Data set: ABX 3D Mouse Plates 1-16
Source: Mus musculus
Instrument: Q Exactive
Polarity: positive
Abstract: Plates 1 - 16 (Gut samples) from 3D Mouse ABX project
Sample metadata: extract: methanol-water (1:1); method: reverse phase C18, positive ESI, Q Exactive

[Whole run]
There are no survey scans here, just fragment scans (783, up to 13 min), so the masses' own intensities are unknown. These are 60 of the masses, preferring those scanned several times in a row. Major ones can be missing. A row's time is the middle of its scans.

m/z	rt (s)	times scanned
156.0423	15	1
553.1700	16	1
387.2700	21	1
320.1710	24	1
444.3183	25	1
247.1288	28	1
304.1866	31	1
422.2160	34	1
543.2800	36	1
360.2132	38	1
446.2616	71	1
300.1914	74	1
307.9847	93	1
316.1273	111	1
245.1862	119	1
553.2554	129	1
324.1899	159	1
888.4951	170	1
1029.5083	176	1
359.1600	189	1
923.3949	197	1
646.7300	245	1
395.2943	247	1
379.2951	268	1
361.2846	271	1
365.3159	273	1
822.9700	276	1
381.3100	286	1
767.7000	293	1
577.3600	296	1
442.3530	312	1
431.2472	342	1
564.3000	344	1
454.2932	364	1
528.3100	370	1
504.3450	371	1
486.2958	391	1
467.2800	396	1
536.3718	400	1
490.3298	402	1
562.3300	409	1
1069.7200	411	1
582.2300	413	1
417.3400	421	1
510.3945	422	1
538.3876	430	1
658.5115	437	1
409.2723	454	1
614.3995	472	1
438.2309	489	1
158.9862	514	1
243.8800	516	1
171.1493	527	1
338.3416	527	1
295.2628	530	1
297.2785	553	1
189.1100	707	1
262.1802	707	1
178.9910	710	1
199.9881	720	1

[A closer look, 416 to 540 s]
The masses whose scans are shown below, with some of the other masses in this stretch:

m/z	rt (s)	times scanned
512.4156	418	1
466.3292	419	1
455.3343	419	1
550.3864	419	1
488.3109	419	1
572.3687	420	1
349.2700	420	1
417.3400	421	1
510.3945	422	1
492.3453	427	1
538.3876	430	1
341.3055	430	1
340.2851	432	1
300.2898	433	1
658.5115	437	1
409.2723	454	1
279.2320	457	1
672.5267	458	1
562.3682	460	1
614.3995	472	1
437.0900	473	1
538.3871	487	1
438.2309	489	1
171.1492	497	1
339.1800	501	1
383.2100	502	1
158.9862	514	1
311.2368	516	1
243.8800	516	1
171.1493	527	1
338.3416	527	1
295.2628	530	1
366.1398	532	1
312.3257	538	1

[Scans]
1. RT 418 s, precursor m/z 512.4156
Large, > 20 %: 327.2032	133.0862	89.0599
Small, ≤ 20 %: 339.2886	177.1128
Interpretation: Ion C26H58NO8+, likely [M+NH4]+ of C26H54O8; structure open. Likely class: Organooxygen compounds.
Annotated peaks:
  89.0599: C4H9O2+
  133.0862: C6H13O3+
  177.1128: C8H17O4+
  327.2032: C14H31O8+

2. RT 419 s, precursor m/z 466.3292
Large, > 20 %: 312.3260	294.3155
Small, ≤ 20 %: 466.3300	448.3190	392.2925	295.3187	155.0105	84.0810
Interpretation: Ion C23H49NO6P+, likely [M+H]+ of C23H48NO6P; structure open.
Annotated peaks:
  84.0810: C5H10N+
  155.0105: C3H8O5P+
  294.3155: C20H40N+
  312.3260: C20H42NO+
  392.2925: C20H43NO4P+ loss of C3H6O2
  448.3190: C23H47NO5P+ loss of H2O
  466.3300: C23H49NO6P+ precursor

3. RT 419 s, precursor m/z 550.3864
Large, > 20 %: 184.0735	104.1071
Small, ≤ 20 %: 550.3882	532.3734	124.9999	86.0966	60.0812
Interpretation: Level 3: LPC 20:1 | C28H56NO7P | [M+H]+.
Annotated peaks:
  60.0812: C3H10N+
  86.0966: C5H12N+
  104.1071: C5H14NO+
  124.9999: C2H6O4P+
  184.0735: C5H15NO4P+
  550.3882: C28H57NO7P+ precursor

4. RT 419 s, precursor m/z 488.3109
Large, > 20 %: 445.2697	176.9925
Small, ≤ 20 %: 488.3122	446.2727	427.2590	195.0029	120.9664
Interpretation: Elutes with scan 2, and the two masses fit one molecule, C23H48NO6P, as [M+H]+ there and [M+Na]+ here. Likely the lipid LPE O-18:1 (C23H48NO6P, [M+Na]+).
Annotated peaks:
  176.9925: C3H7NaO5P+
  195.0029: C3H9NaO6P+
  427.2590: C21H41NaO5P+ loss of C2H7NO
  445.2697: C21H43NaO6P+ loss of C2H5N
  488.3122: C23H48NNaO6P+ precursor

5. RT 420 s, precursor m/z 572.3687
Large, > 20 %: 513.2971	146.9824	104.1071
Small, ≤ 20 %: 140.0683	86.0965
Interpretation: Elutes with scan 3, and the two masses fit one molecule, C28H56NO7P, as [M+H]+ there and [M+Na]+ here. The ion is then C28H56NNaO7P+.
Annotated peaks:
  86.0965: C5H12N+
  104.1071: C5H14NO+
  140.0683: C5H11NNaO2+
  146.9824: C2H5NaO4P+
  513.2971: C25H47NaO7P+ loss of C3H9N

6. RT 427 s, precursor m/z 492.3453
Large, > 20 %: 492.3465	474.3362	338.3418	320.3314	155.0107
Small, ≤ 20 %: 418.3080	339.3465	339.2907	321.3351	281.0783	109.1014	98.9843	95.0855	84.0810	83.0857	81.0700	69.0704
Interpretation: Lipid LPE O-20:2 (C25H50NO6P, [M+H]+); chains and positions are not fixed.
Annotated peaks:
  69.0704: C5H9+
  81.0700: C6H9+
  83.0857: C6H11+
  84.0810: C5H10N+
  95.0855: C7H11+
  98.9843: H4O4P+
  109.1014: C8H13+
  155.0107: C3H8O5P+
  320.3314: C22H42N+
  338.3418: C22H44NO+
  339.2907: C21H39O3+
  418.3080: C22H45NO4P+ loss of C3H6O2
  474.3362: C25H49NO5P+ loss of H2O
  492.3465: C25H51NO6P+ precursor

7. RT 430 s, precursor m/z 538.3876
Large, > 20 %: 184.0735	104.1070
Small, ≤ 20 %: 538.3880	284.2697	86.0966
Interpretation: LPC 19:0, C27H56NO7P, [M+H]+; lysophosphatidylcholine by its class-specific fragments.
Annotated peaks:
  86.0966: C5H12N+
  104.1070: C5H14NO+
  184.0735: C5H15NO4P+
  538.3880: C27H57NO7P+ precursor

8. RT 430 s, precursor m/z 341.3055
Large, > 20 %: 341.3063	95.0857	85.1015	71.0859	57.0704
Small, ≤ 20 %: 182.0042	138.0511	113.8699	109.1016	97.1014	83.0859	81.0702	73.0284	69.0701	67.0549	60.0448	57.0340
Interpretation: Ion formula C21H41O3+; adduct and structure open.
Annotated peaks:
  57.0340: C3H5O+
  57.0704: C4H9+
  67.0549: C5H7+
  69.0701: C5H9+
  71.0859: C5H11+
  73.0284: C3H5O2+
  81.0702: C6H9+
  83.0859: C6H11+
  85.1015: C6H13+
  95.0857: C7H11+
  97.1014: C7H13+
  109.1016: C8H13+
  341.3063: C21H41O3+ precursor

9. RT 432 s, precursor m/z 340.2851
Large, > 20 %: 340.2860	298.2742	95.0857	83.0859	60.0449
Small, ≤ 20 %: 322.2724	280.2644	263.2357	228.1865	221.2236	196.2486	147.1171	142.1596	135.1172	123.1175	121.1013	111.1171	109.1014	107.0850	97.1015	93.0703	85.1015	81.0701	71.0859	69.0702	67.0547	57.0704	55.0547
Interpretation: Ion formula C20H38NO3+; adduct and structure open.
Annotated peaks:
  55.0547: C4H7+
  57.0704: C4H9+
  60.0449: C2H6NO+
  67.0547: C5H7+
  69.0702: C5H9+
  71.0859: C5H11+
  81.0701: C6H9+
  83.0859: C6H11+
  85.1015: C6H13+
  93.0703: C7H9+
  95.0857: C7H11+
  97.1015: C7H13+
  107.0850: C8H11+
  109.1014: C8H13+
  111.1171: C8H15+
  121.1013: C9H13+
  123.1175: C9H15+
  135.1172: C10H15+
  142.1596: C9H20N+
  147.1171: C11H15+
  280.2644: C18H34NO+ loss of C2H4O2
  298.2742: C18H36NO2+ loss of C2H2O
  340.2860: C20H38NO3+ precursor

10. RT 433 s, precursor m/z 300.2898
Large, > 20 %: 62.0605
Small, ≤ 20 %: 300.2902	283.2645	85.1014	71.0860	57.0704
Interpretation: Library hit: Palmitoylethanolamide; C18H37NO2; [M+H]+; CCCCCCCCCCCCCCCC(=O)NCCO. The spectrum does not place double bonds or branches.
Annotated peaks:
  57.0704: C4H9+
  62.0605: C2H8NO+
  71.0860: C5H11+
  85.1014: C6H13+
  283.2645: C18H35O2+ loss of NH3
  300.2902: C18H38NO2+ precursor

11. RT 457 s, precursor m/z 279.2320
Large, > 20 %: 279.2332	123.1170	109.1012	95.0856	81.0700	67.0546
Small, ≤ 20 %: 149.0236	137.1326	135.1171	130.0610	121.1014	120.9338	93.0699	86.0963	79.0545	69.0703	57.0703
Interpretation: [M+H]+ of FA 18:3, C18H30O2; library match, given at the level the spectrum supports. Double-bond position and branching are not determined.
Annotated peaks:
  67.0546: C5H7+
  69.0703: C5H9+
  81.0700: C6H9+
  93.0699: C7H9+
  95.0856: C7H11+
  109.1012: C8H13+
  121.1014: C9H13+
  123.1170: C9H15+
  137.1326: C10H17+
  279.2332: C18H31O2+ precursor

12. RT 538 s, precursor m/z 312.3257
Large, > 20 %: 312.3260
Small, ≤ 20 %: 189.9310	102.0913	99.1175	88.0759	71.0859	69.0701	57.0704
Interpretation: Ion C20H42NO+, likely [M+H]+ of C20H41NO; structure open.
Annotated peaks:
  57.0704: C4H9+
  69.0701: C5H9+
  71.0859: C5H11+
  88.0759: C4H10NO+
  99.1175: C7H15+
  102.0913: C5H12NO+
  312.3260: C20H42NO+ precursor
Possible structures for C20H41NO [M+H]+ (probability):
  N-hexadecylbutanamide, CCCCCCCCCCCCCCCCNC(=O)CCC 0.35
  N-hexadecyl-2-methylpropanamide, CCCCCCCCCCCCCCCCNC(=O)C(C)C 0.04
  something else 0.61

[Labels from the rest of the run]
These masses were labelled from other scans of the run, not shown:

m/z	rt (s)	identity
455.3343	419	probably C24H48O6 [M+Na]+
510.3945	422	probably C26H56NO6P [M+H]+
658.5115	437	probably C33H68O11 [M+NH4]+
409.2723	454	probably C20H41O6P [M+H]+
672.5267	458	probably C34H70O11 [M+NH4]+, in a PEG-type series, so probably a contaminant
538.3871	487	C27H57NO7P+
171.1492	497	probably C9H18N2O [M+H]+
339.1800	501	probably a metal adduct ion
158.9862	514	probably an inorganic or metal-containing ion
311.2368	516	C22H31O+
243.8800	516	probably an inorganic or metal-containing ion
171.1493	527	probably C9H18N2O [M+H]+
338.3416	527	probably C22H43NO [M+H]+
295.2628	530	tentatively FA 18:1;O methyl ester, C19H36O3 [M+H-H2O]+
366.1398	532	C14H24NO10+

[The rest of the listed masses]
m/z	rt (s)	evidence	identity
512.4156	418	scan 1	probably C26H54O8 [M+NH4]+
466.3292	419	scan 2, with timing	probably [M+H]+ of the molecule that gives 488.3109 (likely LPE O-18:1)
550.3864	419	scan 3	LPC 20:1, C28H56NO7P [M+H]+
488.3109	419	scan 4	likely LPE O-18:1, C23H48NO6P [M+Na]+
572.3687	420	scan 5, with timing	probably [M+Na]+ of the molecule that gives 550.3864 (LPC 20:1)
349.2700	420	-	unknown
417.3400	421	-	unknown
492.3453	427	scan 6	LPE O-20:2, C25H50NO6P [M+H]+
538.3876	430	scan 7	LPC 19:0, C27H56NO7P [M+H]+
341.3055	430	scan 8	C21H41O3+
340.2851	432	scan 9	C20H38NO3+
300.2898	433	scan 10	putatively Palmitoylethanolamide or an isomer, C18H37NO2 [M+H]+
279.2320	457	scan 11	putatively FA 18:3, C18H30O2 [M+H]+
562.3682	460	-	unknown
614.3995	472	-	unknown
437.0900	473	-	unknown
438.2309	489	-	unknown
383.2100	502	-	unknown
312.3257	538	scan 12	probably C20H41NO [M+H]+

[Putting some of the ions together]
- At 419 s, 2 masses probably come from one molecule, LPC 20:1 (C28H56NO7P): 550.3864 [M+H]+ and 572.3687 [M+Na]+.
- At 419 s, 2 masses probably come from one molecule, likely LPE O-18:1 (C23H48NO6P): 488.3109 [M+Na]+ and 466.3292 [M+H]+.